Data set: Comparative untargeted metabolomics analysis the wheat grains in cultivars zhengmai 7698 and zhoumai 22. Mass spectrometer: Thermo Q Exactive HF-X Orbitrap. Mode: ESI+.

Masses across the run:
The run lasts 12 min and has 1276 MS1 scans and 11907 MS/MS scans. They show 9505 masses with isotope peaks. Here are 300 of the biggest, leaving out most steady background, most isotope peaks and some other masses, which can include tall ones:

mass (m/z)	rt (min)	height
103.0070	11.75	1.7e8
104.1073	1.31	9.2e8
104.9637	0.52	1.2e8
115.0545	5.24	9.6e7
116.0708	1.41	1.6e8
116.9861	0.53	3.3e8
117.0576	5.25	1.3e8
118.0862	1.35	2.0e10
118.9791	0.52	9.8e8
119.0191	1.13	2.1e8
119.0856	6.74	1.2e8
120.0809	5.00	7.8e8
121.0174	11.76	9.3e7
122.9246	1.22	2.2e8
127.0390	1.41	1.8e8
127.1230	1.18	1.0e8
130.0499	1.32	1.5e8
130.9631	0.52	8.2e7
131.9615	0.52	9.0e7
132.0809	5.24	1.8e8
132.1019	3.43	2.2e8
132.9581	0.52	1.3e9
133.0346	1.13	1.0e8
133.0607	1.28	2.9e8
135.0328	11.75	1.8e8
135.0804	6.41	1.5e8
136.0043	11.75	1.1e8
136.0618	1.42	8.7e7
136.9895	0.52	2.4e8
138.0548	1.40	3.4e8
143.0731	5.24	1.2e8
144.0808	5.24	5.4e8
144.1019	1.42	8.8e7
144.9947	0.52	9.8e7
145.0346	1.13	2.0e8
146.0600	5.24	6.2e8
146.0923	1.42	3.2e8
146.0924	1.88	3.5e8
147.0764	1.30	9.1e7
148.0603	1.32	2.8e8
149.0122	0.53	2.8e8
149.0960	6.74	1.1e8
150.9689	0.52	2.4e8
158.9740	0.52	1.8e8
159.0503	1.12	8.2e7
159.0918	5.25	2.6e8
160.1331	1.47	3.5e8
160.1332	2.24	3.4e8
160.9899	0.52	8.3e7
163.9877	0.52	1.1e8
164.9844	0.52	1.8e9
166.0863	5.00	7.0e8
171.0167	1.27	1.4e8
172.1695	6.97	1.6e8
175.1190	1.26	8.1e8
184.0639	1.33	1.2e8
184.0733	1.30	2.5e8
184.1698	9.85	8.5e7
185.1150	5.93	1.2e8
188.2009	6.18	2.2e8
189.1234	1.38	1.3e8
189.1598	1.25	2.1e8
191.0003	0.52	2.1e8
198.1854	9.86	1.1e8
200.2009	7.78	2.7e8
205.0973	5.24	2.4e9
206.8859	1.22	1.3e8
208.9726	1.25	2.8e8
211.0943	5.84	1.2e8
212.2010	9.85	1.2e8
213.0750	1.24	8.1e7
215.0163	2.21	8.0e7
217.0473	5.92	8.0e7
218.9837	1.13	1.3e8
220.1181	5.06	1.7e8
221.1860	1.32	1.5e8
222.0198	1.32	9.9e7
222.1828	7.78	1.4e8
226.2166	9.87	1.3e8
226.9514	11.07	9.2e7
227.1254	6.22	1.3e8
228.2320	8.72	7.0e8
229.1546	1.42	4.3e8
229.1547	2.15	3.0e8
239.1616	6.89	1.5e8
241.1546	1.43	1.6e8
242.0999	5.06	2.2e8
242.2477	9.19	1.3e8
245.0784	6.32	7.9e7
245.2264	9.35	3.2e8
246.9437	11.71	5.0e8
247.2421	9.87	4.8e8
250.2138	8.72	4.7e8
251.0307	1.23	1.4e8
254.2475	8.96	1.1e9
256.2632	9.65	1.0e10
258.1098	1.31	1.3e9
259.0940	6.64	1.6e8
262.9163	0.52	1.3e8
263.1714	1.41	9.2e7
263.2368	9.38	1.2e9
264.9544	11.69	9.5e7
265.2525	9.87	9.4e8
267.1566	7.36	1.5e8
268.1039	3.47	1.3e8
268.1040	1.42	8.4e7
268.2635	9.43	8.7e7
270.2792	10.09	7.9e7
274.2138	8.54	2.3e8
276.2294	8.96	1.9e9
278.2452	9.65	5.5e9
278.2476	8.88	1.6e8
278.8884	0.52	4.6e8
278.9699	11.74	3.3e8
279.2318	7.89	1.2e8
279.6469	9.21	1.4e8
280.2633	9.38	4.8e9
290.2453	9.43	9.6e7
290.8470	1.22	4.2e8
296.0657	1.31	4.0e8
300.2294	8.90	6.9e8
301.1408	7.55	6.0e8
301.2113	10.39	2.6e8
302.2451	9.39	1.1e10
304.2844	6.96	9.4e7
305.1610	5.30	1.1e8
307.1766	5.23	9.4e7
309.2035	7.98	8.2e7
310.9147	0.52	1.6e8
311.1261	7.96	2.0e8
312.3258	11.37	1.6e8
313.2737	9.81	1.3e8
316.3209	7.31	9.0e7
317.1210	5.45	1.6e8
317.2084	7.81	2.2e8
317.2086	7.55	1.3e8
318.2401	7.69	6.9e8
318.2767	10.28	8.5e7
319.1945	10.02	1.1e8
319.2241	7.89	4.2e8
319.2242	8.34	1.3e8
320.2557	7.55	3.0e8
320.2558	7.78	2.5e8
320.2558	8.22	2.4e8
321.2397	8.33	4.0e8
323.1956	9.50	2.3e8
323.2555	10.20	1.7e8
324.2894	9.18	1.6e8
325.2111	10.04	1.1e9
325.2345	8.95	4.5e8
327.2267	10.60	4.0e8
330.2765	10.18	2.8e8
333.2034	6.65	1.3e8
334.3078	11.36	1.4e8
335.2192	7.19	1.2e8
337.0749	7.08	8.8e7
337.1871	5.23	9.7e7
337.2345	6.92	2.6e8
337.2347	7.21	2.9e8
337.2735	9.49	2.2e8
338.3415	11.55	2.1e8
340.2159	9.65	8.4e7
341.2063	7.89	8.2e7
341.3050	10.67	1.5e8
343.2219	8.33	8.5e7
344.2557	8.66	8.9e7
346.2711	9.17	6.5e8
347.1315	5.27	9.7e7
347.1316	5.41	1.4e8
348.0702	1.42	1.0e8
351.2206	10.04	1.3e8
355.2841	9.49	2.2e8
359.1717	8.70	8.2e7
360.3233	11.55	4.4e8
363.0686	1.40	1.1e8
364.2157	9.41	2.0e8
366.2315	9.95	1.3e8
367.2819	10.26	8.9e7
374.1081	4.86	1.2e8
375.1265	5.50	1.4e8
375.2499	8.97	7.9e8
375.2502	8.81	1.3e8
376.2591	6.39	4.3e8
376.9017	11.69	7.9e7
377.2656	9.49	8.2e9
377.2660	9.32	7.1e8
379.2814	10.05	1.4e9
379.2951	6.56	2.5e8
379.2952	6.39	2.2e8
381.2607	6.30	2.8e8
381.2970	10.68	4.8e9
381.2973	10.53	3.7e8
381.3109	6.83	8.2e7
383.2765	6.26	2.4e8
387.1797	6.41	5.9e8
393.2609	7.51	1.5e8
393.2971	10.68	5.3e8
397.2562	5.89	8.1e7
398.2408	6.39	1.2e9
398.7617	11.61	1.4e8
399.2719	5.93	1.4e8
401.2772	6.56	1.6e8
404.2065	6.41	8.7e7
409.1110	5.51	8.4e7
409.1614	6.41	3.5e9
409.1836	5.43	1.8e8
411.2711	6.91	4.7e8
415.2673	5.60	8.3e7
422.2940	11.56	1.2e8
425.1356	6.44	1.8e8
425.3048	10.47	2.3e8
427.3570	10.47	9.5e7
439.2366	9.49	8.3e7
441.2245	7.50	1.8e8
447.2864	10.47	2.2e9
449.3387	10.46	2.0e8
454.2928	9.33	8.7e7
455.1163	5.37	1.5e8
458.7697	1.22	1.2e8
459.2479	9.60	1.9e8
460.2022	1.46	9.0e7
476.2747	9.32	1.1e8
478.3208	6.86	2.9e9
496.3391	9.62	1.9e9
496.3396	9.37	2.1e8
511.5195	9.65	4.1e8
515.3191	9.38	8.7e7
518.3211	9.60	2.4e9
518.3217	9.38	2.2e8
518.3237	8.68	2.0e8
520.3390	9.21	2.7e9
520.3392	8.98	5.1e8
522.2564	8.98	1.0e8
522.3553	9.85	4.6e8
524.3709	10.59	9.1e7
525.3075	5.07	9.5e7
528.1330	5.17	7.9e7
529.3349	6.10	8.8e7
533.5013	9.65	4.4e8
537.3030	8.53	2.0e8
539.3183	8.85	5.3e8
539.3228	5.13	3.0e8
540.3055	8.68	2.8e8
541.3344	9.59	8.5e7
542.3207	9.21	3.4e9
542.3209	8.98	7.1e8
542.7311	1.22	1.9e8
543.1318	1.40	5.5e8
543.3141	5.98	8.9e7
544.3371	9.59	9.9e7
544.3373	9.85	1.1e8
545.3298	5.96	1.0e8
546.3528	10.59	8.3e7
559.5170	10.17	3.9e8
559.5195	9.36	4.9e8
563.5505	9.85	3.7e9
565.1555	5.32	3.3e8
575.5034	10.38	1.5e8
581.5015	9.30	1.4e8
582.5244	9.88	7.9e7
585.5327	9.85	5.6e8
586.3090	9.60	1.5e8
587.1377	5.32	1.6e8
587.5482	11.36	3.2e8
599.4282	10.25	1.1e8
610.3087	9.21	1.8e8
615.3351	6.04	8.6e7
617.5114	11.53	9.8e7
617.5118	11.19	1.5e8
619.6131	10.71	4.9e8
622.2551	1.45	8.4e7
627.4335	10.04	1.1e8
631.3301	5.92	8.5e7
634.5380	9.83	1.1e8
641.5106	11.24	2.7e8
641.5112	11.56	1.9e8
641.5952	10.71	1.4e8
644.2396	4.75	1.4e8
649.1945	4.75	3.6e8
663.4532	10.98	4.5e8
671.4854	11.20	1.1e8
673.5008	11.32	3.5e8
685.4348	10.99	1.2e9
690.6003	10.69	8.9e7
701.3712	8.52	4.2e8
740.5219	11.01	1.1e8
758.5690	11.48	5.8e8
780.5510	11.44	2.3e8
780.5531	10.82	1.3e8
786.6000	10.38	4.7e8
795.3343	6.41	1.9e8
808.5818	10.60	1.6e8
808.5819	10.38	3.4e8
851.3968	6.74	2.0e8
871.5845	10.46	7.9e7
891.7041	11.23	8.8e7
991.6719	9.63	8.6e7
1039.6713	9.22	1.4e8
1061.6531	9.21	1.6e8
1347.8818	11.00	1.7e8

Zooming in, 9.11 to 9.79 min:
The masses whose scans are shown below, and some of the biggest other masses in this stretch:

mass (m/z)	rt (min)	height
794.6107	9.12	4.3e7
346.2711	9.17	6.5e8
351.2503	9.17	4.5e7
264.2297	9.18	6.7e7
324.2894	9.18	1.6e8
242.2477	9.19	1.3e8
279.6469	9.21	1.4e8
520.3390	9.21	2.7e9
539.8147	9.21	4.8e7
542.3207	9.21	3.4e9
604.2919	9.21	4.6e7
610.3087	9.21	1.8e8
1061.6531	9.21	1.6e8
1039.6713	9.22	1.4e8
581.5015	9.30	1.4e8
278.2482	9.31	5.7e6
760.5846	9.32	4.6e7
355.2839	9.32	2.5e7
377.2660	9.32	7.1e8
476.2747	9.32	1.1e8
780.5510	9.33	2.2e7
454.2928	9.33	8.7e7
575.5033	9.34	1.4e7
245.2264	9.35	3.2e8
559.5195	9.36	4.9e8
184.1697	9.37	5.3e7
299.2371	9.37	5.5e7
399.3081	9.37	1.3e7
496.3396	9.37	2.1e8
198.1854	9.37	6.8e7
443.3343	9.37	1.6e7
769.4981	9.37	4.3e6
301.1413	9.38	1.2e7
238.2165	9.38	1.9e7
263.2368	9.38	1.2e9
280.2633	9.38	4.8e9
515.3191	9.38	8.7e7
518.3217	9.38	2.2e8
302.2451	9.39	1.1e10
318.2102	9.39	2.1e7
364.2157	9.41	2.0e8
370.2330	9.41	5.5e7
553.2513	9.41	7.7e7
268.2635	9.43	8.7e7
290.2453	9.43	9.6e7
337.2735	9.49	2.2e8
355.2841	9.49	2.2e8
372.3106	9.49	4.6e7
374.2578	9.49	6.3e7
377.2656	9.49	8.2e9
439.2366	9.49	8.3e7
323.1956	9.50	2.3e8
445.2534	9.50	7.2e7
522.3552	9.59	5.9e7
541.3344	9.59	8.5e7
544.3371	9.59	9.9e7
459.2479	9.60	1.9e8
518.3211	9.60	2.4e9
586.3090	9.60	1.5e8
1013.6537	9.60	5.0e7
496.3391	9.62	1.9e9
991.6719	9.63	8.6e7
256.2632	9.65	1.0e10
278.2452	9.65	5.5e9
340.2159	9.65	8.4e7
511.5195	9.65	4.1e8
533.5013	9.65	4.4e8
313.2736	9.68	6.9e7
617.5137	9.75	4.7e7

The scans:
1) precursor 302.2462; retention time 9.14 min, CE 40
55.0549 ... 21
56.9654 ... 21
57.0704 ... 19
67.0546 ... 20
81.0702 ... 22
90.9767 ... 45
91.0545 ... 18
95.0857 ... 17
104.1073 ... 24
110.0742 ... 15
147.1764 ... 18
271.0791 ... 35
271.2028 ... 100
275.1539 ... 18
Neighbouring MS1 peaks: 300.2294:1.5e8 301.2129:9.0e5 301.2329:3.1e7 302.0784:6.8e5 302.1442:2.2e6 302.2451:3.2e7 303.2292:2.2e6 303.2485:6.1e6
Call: Tentatively the lipid FA 18:2 amide (C18H33NO, [M+Na]+). This ion alone may not settle the call. Confidence 0.62.
Assigned peaks:
- 55.0549: C4H7+
- 57.0704: C4H9+
- 67.0546: C5H7+
- 81.0702: C6H9+
- 91.0545: C7H7+
- 95.0857: C7H11+
- 104.1073: C5H14NO+
- 271.2028: C17H28NaO+ (CH5N lost)

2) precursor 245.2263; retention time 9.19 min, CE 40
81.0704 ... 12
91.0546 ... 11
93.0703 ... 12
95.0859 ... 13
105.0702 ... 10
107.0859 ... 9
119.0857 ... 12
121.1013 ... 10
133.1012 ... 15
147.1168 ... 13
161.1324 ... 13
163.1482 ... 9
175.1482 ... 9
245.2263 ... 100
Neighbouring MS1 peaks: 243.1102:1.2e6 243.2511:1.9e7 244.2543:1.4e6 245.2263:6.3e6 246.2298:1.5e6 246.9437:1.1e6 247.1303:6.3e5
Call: Ion formula C18H29+; adduct and structure open. Confidence 1.00.
Assigned peaks:
- 81.0704: C6H9+
- 91.0546: C7H7+
- 93.0703: C7H9+
- 95.0859: C7H11+
- 105.0702: C8H9+
- 107.0859: C8H11+
- 119.0857: C9H11+
- 121.1013: C9H13+
- 133.1012: C10H13+
- 147.1168: C11H15+ (C7H14 lost)
- 161.1324: C12H17+ (C6H12 lost)
- 163.1482: C12H19+ (C6H10 lost)
- 175.1482: C13H19+ (C5H10 lost)
- 245.2263: precursor

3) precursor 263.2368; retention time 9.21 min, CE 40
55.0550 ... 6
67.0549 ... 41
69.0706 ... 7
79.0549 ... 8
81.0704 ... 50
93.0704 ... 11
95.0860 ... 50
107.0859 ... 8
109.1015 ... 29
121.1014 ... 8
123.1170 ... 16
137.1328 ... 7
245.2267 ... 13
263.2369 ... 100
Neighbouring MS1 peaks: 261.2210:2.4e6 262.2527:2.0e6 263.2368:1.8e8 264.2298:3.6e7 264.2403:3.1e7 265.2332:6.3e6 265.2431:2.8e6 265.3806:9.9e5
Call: Ion formula C18H31O+; adduct and structure open. Confidence 1.00. Likely class: Fatty Acyls.
Assigned peaks:
- 55.0550: C4H7+
- 67.0549: C5H7+
- 69.0706: C5H9+
- 79.0549: C6H7+
- 81.0704: C6H9+
- 93.0704: C7H9+
- 95.0860: C7H11+
- 107.0859: C8H11+
- 109.1015: C8H13+
- 121.1014: C9H13+
- 123.1170: C9H15+
- 137.1328: C10H17+
- 245.2267: C18H29+ (H2O lost)
- 263.2369: precursor

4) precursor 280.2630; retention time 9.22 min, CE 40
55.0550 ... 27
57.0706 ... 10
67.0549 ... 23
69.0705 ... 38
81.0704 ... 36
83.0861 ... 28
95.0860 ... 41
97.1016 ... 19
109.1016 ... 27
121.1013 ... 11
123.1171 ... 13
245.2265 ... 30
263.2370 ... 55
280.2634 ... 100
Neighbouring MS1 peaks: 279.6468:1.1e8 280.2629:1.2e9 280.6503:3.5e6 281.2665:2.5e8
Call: Elutes with scan 1, and the two masses fit one molecule, C18H33NO, as [M+Na]+ there and [M+H]+ here. That would make the ion C18H34NO+.
Assigned peaks:
- 55.0550: C4H7+
- 57.0706: C4H9+
- 67.0549: C5H7+
- 69.0705: C5H9+
- 81.0704: C6H9+
- 83.0861: C6H11+
- 95.0860: C7H11+
- 97.1016: C7H13+
- 109.1016: C8H13+
- 121.1013: C9H13+
- 123.1171: C9H15+
- 245.2265: C18H29+ (H2O + NH3 lost)
- 263.2370: C18H31O+ (NH3 lost)
- 280.2634: precursor

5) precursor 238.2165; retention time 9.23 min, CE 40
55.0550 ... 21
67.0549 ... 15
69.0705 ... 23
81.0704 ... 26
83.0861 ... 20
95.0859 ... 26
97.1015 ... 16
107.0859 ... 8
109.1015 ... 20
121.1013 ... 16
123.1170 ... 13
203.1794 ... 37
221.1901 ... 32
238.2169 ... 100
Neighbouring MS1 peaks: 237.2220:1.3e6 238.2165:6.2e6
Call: Ion formula C15H28NO+; adduct and structure open. Confidence 0.97.
Assigned peaks:
- 55.0550: C4H7+
- 67.0549: C5H7+
- 69.0705: C5H9+
- 81.0704: C6H9+
- 83.0861: C6H11+
- 95.0859: C7H11+
- 97.1015: C7H13+
- 107.0859: C8H11+
- 109.1015: C8H13+
- 121.1013: C9H13+
- 123.1170: C9H15+
- 203.1794: C15H23+ (H2O + NH3 lost)
- 221.1901: C15H25O+ (NH3 lost)
- 238.2169: precursor

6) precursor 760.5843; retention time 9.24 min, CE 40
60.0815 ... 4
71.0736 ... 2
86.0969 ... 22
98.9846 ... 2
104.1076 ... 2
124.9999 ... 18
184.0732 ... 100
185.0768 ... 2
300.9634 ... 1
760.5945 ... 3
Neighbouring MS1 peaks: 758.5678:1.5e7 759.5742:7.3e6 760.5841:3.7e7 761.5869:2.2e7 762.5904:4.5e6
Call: Lipid: PC 34:1 (C42H82NO8P, [M+H]+).
Assigned peaks:
- 86.0969: C5H12N+
- 124.9999: C2H6O4P+
- 184.0732: C5H15NO4P+
- 760.5945: precursor

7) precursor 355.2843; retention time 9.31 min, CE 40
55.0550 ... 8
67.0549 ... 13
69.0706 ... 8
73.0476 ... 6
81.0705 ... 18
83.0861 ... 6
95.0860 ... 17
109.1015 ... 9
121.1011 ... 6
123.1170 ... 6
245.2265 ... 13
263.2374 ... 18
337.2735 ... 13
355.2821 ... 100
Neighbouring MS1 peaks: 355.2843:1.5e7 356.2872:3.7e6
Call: Level 3: C21H38O4 | [M+H]+ | MG 18:2 or isomer. Double-bond position and branching are not determined. Class: monoacylglycerol.
Assigned peaks:
- 81.0705: C6H9+
- 83.0861: C6H11+
- 95.0860: C7H11+
- 109.1015: C8H13+
- 121.1011: C9H13+
- 123.1170: C9H15+
- 245.2265: C18H29+
- 263.2374: C18H31O+ (C3H8O3 lost)
- 337.2735: C21H37O3+ (H2O lost)
- 355.2821: precursor

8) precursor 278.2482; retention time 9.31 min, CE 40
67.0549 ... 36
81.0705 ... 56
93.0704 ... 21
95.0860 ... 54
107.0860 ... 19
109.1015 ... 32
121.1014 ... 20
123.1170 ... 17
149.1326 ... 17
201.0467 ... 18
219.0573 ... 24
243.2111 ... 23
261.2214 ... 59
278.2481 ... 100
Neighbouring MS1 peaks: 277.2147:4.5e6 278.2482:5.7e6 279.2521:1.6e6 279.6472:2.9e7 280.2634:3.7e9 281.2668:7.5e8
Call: Ion formula C18H32NO+; adduct and structure open. Confidence 0.96.
Assigned peaks:
- 67.0549: C5H7+
- 81.0705: C6H9+
- 93.0704: C7H9+
- 95.0860: C7H11+
- 107.0860: C8H11+
- 109.1015: C8H13+
- 121.1014: C9H13+
- 123.1170: C9H15+
- 149.1326: C11H17+
- 243.2111: C18H27+ (H2O + NH3 lost)
- 261.2214: C18H29O+ (NH3 lost)
- 278.2481: precursor

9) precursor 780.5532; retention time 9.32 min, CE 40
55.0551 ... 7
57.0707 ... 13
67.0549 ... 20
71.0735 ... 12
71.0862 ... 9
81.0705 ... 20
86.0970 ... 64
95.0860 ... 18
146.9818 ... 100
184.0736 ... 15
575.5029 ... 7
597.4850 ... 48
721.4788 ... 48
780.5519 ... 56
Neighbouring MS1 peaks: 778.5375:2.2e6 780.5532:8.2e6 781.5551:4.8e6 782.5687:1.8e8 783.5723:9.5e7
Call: Ion C42H80NNaO8P+, likely [M+Na]+ of C42H80NO8P; structure open. Confidence 0.90. Likely class: Glycerophospholipids.
Assigned peaks:
- 55.0551: C4H7+
- 57.0707: C4H9+
- 67.0549: C5H7+
- 71.0862: C5H11+
- 81.0705: C6H9+
- 86.0970: C5H12N+
- 95.0860: C7H11+
- 146.9818: C2H5NaO4P+
- 721.4788: C39H71NaO8P+ (C3H9N lost)
- 780.5519: precursor

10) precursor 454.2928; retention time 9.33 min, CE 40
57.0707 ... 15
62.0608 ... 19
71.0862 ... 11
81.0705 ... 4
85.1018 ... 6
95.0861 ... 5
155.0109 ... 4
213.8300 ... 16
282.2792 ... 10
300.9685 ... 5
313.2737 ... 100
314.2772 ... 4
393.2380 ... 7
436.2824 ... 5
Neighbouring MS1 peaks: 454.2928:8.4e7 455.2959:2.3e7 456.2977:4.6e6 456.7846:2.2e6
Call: [M+H]+ of LPE 16:0, C21H44NO7P (rule-based lipid annotation).
Assigned peaks:
- 57.0707: C4H9+
- 62.0608: C2H8NO+
- 71.0862: C5H11+
- 81.0705: C6H9+
- 85.1018: C6H13+
- 95.0861: C7H11+
- 155.0109: C3H8O5P+
- 282.2792: C18H36NO+
- 313.2737: C19H37O3+
- 436.2824: C21H43NO6P+ (H2O lost)

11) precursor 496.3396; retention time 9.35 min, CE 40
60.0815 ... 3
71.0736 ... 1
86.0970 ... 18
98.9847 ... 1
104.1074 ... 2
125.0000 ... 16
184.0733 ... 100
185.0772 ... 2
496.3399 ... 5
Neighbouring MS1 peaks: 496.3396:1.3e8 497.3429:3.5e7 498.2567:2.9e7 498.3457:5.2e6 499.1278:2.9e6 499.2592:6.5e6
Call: Lipid: LPC 16:0 (C24H50NO7P, [M+H]+).
Assigned peaks:
- 86.0970: C5H12N+
- 125.0000: C2H6O4P+
- 184.0733: C5H15NO4P+
- 496.3399: precursor

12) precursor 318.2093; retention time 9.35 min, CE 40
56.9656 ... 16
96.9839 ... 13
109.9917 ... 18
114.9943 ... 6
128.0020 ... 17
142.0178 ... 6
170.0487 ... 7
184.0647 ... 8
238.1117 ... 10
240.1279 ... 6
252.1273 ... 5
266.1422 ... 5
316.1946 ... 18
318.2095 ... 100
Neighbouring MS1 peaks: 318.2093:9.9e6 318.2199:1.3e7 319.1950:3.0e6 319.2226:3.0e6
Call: Reads as calcium adduct ion (CaC18H32NO+). Confidence 0.88. The spectrum may be mixed.

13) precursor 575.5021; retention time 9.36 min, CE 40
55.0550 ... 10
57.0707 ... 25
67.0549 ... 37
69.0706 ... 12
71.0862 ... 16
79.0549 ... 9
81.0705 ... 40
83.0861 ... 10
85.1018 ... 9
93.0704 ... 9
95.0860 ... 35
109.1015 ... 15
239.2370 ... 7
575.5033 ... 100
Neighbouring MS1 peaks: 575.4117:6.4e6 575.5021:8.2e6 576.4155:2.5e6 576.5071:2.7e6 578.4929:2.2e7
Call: Ion formula C37H67O4+; adduct and structure open. Confidence 1.00. Likely class: Glycerolipids.
Assigned peaks:
- 55.0550: C4H7+
- 57.0707: C4H9+
- 67.0549: C5H7+
- 69.0706: C5H9+
- 71.0862: C5H11+
- 79.0549: C6H7+
- 81.0705: C6H9+
- 83.0861: C6H11+
- 85.1018: C6H13+
- 93.0704: C7H9+
- 95.0860: C7H11+
- 109.1015: C8H13+
- 239.2370: C16H31O+
- 575.5033: precursor

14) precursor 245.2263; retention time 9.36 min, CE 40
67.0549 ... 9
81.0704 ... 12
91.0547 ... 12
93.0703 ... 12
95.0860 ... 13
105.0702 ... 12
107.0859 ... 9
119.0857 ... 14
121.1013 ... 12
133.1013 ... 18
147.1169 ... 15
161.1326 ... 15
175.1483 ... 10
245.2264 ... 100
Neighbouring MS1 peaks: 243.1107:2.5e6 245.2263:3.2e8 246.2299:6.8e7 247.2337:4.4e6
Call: Appears at about the same time as scan 3, and the two masses fit one molecule, C18H30O, as [M+H]+ there and [M+H-H2O]+ here. So this ion is probably C18H29+.
Assigned peaks:
- 67.0549: C5H7+
- 81.0704: C6H9+
- 91.0547: C7H7+
- 93.0703: C7H9+
- 95.0860: C7H11+
- 105.0702: C8H9+
- 107.0859: C8H11+
- 119.0857: C9H11+
- 121.1013: C9H13+
- 133.1013: C10H13+
- 147.1169: C11H15+ (C7H14 lost)
- 161.1326: C12H17+ (C6H12 lost)
- 175.1483: C13H19+ (C5H10 lost)
- 245.2264: precursor

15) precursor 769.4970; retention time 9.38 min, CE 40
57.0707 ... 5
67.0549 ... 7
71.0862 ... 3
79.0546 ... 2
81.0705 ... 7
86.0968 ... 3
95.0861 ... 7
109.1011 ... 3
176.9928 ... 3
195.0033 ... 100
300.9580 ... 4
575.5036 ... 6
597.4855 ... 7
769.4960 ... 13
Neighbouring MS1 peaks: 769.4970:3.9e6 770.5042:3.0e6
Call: Ion C40H75NaO10P+, likely [M+Na]+ of C40H75O10P; structure open. Confidence 0.96. Likely class: Glycerophospholipids.
Assigned peaks:
- 57.0707: C4H9+
- 67.0549: C5H7+
- 81.0705: C6H9+
- 95.0861: C7H11+
- 195.0033: C3H9NaO6P+
- 769.4960: precursor

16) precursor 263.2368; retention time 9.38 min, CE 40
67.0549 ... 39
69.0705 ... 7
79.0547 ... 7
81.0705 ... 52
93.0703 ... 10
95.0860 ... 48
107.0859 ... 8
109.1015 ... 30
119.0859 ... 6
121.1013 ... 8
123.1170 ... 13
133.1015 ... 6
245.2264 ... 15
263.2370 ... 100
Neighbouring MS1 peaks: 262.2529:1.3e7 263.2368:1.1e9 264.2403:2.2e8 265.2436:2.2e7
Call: Ion formula C18H31O+; adduct and structure open. Confidence 1.00. Likely class: Fatty Acyls.
Assigned peaks:
- 67.0549: C5H7+
- 69.0705: C5H9+
- 79.0547: C6H7+
- 81.0705: C6H9+
- 93.0703: C7H9+
- 95.0860: C7H11+
- 107.0859: C8H11+
- 109.1015: C8H13+
- 119.0859: C9H11+
- 121.1013: C9H13+
- 123.1170: C9H15+
- 133.1015: C10H13+
- 245.2264: C18H29+ (H2O lost)
- 263.2370: precursor

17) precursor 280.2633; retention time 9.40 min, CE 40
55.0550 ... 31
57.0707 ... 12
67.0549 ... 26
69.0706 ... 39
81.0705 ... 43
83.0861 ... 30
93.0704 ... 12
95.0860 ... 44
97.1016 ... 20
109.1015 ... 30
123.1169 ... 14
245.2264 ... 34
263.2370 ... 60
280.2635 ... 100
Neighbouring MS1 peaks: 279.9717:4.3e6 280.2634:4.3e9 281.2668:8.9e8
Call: This mass peaks at the same time as that of scan 1, and the two masses fit one molecule, C18H33NO, as [M+Na]+ there and [M+H]+ here. That would make the ion C18H34NO+.
Assigned peaks:
- 55.0550: C4H7+
- 57.0707: C4H9+
- 67.0549: C5H7+
- 69.0706: C5H9+
- 81.0705: C6H9+
- 83.0861: C6H11+
- 93.0704: C7H9+
- 95.0860: C7H11+
- 97.1016: C7H13+
- 109.1015: C8H13+
- 123.1169: C9H15+
- 245.2264: C18H29+ (H2O + NH3 lost)
- 263.2370: C18H31O+ (NH3 lost)
- 280.2635: precursor

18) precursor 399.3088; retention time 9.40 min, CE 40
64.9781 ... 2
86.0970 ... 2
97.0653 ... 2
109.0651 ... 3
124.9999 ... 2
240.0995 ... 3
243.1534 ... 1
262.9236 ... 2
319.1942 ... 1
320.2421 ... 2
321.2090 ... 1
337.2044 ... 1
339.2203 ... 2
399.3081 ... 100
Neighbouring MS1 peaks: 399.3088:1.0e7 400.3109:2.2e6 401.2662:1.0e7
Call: By mass alone: 109.0651 C7H9O+, 97.0653 C6H9O+, 86.0970 C5H12N+.

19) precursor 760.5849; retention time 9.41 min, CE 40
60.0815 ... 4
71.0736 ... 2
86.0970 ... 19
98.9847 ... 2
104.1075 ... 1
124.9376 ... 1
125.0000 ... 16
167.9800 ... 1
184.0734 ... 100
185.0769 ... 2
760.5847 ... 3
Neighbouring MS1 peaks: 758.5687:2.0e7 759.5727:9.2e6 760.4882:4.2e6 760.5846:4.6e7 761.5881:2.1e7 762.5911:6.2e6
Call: Fragments are those of a phosphatidylcholine. Mass fits PC 34:1, C42H82NO8P, as [M+H]+.
Assigned peaks:
- 86.0970: C5H12N+
- 125.0000: C2H6O4P+
- 184.0734: C5H15NO4P+
- 760.5847: precursor

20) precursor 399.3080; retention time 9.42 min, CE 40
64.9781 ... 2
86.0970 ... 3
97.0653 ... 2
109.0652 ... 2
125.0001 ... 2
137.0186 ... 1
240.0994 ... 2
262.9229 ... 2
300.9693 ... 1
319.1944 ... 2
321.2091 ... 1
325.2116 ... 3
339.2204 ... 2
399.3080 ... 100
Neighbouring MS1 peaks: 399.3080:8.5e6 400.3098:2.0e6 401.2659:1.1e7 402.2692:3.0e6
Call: By mass alone: 109.0652 C7H9O+, 97.0653 C6H9O+, 86.0970 C5H12N+.

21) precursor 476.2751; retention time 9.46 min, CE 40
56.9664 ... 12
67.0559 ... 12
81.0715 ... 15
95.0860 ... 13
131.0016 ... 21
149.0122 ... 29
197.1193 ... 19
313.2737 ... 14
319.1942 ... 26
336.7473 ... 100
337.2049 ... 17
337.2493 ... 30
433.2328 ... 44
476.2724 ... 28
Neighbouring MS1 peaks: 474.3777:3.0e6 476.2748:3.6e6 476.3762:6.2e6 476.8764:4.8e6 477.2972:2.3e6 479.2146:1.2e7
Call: Elutes with scan 10, and together they fit one molecule, C21H44NO7P, as [M+H]+ there and [M+Na]+ here. The ion is then C21H44NNaO7P+.

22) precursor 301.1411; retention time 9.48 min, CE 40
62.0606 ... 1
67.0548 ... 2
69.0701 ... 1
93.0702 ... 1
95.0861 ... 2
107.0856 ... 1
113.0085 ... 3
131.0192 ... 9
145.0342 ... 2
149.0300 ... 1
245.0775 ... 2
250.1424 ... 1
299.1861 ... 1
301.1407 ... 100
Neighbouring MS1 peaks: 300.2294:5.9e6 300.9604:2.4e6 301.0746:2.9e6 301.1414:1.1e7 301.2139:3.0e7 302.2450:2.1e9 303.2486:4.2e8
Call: Tentative composition C16H22NaO4+. This scan alone may not settle the call. The spectrum may be mixed.

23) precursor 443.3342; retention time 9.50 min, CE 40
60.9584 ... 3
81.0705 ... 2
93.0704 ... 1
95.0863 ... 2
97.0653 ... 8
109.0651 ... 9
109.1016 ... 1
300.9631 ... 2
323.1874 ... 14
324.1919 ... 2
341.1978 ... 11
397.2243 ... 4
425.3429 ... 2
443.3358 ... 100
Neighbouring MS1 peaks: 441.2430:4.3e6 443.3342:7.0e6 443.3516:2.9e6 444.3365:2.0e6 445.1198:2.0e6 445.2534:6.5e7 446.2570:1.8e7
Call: By mass alone: 109.1016 C8H13+, 109.0651 C7H9O+, 97.0653 C6H9O+, 95.0863 C7H11+, 93.0704 C7H9+, 81.0705 C6H9+.

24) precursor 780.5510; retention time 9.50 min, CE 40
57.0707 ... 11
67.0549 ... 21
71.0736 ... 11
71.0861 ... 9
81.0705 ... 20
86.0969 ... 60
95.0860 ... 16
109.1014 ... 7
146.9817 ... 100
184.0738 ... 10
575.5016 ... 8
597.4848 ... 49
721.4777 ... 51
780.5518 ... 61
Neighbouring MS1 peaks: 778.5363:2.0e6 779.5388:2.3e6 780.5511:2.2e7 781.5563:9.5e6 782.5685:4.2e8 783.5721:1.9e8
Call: Ion C42H80NNaO8P+, likely [M+Na]+ of C42H80NO8P; structure open. Confidence 0.90. Likely class: Glycerophospholipids.
Assigned peaks:
- 57.0707: C4H9+
- 67.0549: C5H7+
- 71.0861: C5H11+
- 81.0705: C6H9+
- 86.0969: C5H12N+
- 95.0860: C7H11+
- 109.1014: C8H13+
- 146.9817: C2H5NaO4P+
- 575.5016: C35H68NaO4+
- 721.4777: C39H71NaO8P+ (C3H9N lost)
- 780.5518: precursor

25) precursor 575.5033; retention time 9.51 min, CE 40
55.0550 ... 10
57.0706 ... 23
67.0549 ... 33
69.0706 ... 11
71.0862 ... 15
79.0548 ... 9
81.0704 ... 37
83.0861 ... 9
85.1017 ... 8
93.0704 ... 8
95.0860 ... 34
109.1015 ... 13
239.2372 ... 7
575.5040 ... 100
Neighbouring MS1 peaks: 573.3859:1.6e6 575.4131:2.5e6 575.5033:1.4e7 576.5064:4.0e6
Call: Ion formula C37H67O4+; adduct and structure open. Confidence 1.00. Likely class: Glycerolipids.
Assigned peaks:
- 55.0550: C4H7+
- 57.0706: C4H9+
- 67.0549: C5H7+
- 69.0706: C5H9+
- 71.0862: C5H11+
- 79.0548: C6H7+
- 81.0704: C6H9+
- 83.0861: C6H11+
- 85.1017: C6H13+
- 93.0704: C7H9+
- 95.0860: C7H11+
- 109.1015: C8H13+
- 239.2372: C16H31O+
- 575.5040: precursor

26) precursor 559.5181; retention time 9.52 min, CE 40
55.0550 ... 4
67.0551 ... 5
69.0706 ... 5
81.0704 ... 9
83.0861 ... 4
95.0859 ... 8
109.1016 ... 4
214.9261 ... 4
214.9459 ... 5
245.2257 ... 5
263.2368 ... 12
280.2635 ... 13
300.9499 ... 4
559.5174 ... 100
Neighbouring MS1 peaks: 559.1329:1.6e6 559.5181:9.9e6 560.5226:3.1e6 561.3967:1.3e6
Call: This mass peaks at the same time as that of scan 1, and together they fit one molecule, C18H33NO, as [M+Na]+ there and [2M+H]+ here. Without that clue: Possibly a dimer of the ion at 280.2635. By mass alone: 109.1016 C8H13+, 95.0859 C7H11+, 83.0861 C6H11+, 81.0704 C6H9+, 69.0706 C5H9+, 67.0551 C5H7+, 55.0550 C4H7+. Tentative formulas, best first: C36H67N2O2+, score 0.15.

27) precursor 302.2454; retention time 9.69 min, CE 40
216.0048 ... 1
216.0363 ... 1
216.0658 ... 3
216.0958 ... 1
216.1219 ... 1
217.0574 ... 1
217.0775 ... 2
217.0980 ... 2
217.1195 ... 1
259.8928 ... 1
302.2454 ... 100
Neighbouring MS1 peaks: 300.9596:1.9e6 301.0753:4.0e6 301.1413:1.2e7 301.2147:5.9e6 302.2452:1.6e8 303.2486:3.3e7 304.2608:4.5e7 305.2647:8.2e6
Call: Ion formula C18H33NNaO+; adduct and structure open. This ion alone may not settle the call.

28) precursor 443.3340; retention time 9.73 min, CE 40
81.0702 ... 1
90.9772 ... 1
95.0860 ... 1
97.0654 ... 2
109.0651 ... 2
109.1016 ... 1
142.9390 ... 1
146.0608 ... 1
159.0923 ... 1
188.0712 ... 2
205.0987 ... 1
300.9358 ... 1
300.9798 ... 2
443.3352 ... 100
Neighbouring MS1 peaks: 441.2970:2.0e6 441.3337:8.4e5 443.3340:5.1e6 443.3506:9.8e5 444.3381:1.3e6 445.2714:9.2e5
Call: By mass alone: 159.0923 C10H11N2+, 109.1016 C8H13+, 109.0651 C7H9O+, 97.0654 C6H9O+, 95.0860 C7H11+, 81.0702 C6H9+. Possible markers: 159.0923 (tryptophan immonium).

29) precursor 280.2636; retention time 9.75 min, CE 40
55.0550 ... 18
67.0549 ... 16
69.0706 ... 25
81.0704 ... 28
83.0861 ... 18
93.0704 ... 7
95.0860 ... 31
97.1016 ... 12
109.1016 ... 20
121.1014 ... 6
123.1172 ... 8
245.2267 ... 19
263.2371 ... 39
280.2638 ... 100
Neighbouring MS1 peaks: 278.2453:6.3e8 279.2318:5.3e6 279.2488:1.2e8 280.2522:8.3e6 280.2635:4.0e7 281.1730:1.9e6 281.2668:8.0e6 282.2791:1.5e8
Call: This mass peaks at the same time as that of scan 1, and the two masses fit one molecule, C18H33NO, as [M+Na]+ there and [M+H]+ here. Tentatively the lipid FA 18:2 amide (C18H33NO, [M+H]+). Confidence 0.51.
Assigned peaks:
- 55.0550: C4H7+
- 67.0549: C5H7+
- 69.0706: C5H9+
- 81.0704: C6H9+
- 83.0861: C6H11+
- 93.0704: C7H9+
- 95.0860: C7H11+
- 97.1016: C7H13+
- 109.1016: C8H13+
- 121.1014: C9H13+
- 123.1172: C9H15+
- 245.2267: C18H29+ (H2O + NH3 lost)
- 263.2371: C18H31O+ (NH3 lost)
- 280.2638: precursor

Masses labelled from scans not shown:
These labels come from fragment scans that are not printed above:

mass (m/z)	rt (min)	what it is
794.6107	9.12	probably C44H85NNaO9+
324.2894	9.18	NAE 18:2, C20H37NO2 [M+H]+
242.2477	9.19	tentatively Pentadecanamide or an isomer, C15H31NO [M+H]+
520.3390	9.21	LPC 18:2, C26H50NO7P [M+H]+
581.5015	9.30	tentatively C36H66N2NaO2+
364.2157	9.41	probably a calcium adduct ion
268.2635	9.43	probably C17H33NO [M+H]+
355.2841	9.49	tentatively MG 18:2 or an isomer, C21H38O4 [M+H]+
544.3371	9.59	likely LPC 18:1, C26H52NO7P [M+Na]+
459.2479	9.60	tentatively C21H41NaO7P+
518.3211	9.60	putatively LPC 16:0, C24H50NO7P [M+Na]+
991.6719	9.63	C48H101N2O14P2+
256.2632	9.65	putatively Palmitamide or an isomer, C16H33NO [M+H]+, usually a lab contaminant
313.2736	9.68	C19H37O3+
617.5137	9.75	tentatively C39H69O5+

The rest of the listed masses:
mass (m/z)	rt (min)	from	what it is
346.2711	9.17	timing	probably [M+Na]+ of the molecule that gives 324.2894 (NAE 18:2)
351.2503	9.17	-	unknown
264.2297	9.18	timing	probably [M+Na]+ of the molecule that gives 242.2477 (tentatively Pentadecanamide or an isomer)
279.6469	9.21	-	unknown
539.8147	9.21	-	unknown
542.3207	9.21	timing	probably [M+Na]+ of the molecule that gives 520.3390 (LPC 18:2)
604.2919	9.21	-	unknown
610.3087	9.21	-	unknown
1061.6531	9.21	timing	probably [2M+Na]+ of the molecule that gives 520.3390 (LPC 18:2)
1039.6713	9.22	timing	probably [2M+H]+ of the molecule that gives 520.3390 (LPC 18:2)
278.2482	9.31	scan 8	C18H32NO+
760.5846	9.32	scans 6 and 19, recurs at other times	PC 34:1, C42H82NO8P [M+H]+ (perhaps background, or a peak's tail)
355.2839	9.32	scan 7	tentatively MG 18:2 or an isomer, C21H38O4 [M+H]+
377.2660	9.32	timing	probably [M+Na]+ of the molecule that gives 355.2839 (tentatively MG 18:2 or an isomer)
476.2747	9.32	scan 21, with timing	probably [M+Na]+ of the molecule that gives 454.2928 (LPE 16:0)
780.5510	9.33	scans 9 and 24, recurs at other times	probably C42H80NO8P [M+Na]+ (perhaps background, or a peak's tail)
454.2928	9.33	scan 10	LPE 16:0, C21H44NO7P [M+H]+
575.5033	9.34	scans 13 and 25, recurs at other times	C37H67O4+ (perhaps background, or a peak's tail)
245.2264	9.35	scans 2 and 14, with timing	probably [M+H-H2O]+ of the molecule that gives 263.2368 (C18H30O)
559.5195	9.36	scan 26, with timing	probably [2M+H]+ of the molecule that gives 302.2451 (tentatively FA 18:2 amide)
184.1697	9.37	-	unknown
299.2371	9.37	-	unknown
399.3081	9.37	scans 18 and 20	unknown
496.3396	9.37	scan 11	LPC 16:0, C24H50NO7P [M+H]+
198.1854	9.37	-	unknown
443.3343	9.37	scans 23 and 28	unknown
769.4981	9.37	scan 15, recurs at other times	probably C40H75O10P [M+Na]+ (perhaps background, or a peak's tail)
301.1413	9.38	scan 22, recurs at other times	tentatively C16H22NaO4+ (the spectrum may be mixed) (perhaps background, or a peak's tail)
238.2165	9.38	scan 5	C15H28NO+
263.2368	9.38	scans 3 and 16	C18H31O+, which with 245.2264 fits [M+H]+ of C18H30O
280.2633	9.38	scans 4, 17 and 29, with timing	probably [M+H]+ of the molecule that gives 302.2451 (tentatively FA 18:2 amide)
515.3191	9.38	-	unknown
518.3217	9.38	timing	probably [M+Na]+ of the molecule that gives 496.3396 (LPC 16:0)
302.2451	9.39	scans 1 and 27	tentatively FA 18:2 amide, C18H33NO [M+Na]+
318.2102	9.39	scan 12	probably a calcium adduct ion
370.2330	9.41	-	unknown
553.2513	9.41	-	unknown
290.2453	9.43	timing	probably [M+Na]+ of the molecule that gives 268.2635 (C17H33NO)
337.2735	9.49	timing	probably [M+H-H2O]+ of the molecule that gives 355.2841 (tentatively MG 18:2 or an isomer)
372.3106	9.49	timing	probably [M+NH4]+ of the molecule that gives 355.2841 (tentatively MG 18:2 or an isomer)
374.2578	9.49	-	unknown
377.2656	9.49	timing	probably [M+Na]+ of the molecule that gives 355.2841 (tentatively MG 18:2 or an isomer)
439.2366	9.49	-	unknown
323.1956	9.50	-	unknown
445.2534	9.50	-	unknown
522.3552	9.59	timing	probably [M+H]+ of the molecule that gives 544.3371 (likely LPC 18:1)
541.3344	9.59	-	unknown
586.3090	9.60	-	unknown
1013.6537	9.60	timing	probably [2M+Na]+ of the molecule that gives 518.3211 (putatively LPC 16:0)
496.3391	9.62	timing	probably [M+H]+ of the molecule that gives 518.3211 (putatively LPC 16:0)
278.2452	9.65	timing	probably [M+Na]+ of the molecule that gives 256.2632 (putatively Palmitamide or an isomer), usually a lab contaminant
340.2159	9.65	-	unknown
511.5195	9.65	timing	probably [2M+H]+ of the molecule that gives 256.2632 (putatively Palmitamide or an isomer), usually a lab contaminant
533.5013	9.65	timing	probably [2M+Na]+ of the molecule that gives 256.2632 (putatively Palmitamide or an isomer), usually a lab contaminant

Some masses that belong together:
- At 9.18 min, 2 masses probably come from one molecule, NAE 18:2 (C20H37NO2): 324.2894 [M+H]+ and 346.2711 [M+Na]+.
- At 9.19 min, 2 masses probably come from one molecule, tentatively Pentadecanamide or an isomer (C15H31NO): 242.2477 [M+H]+ and 264.2297 [M+Na]+.
- At 9.21 min, 4 masses probably come from one molecule, LPC 18:2 (C26H50NO7P): 520.3390 [M+H]+, 542.3207 [M+Na]+, 1039.6713 [2M+H]+ and 1061.6531 [2M+Na]+.
- At 9.32 min, 2 masses probably come from one molecule, tentatively MG 18:2 or an isomer (C21H38O4): 355.2839 [M+H]+ and 377.2660 [M+Na]+.
- At 9.33 min, 2 masses probably come from one molecule, LPE 16:0 (C21H44NO7P): 454.2928 [M+H]+ and 476.2747 [M+Na]+.
- At 9.37 min, 2 masses probably come from one molecule, LPC 16:0 (C24H50NO7P): 496.3396 [M+H]+ and 518.3217 [M+Na]+.
- At 9.38 min, 2 masses probably come from one molecule, C18H30O: 263.2368 [M+H]+ and 245.2264 [M+H-H2O]+.
- At 9.39 min, 3 masses probably come from one molecule, tentatively FA 18:2 amide (C18H33NO): 302.2451 [M+Na]+, 280.2633 [M+H]+ and 559.5195 [2M+H]+.
- At 9.43 min, 2 masses probably come from one molecule, C17H33NO: 268.2635 [M+H]+ and 290.2453 [M+Na]+.
- At 9.49 min, 4 masses probably come from one molecule, tentatively MG 18:2 or an isomer (C21H38O4): 355.2841 [M+H]+, 377.2656 [M+Na]+, 372.3106 [M+NH4]+ and 337.2735 [M+H-H2O]+.
- At 9.59 min, 2 masses probably come from one molecule, likely LPC 18:1 (C26H52NO7P): 544.3371 [M+Na]+ and 522.3552 [M+H]+.
- At 9.60 min, 3 masses probably come from one molecule, putatively LPC 16:0 (C24H50NO7P): 518.3211 [M+Na]+, 496.3391 [M+H]+ and 1013.6537 [2M+Na]+.
- At 9.65 min, 4 masses probably come from one molecule, putatively Palmitamide or an isomer (C16H33NO), usually a lab contaminant: 256.2632 [M+H]+, 278.2452 [M+Na]+, 511.5195 [2M+H]+ and 533.5013 [2M+Na]+.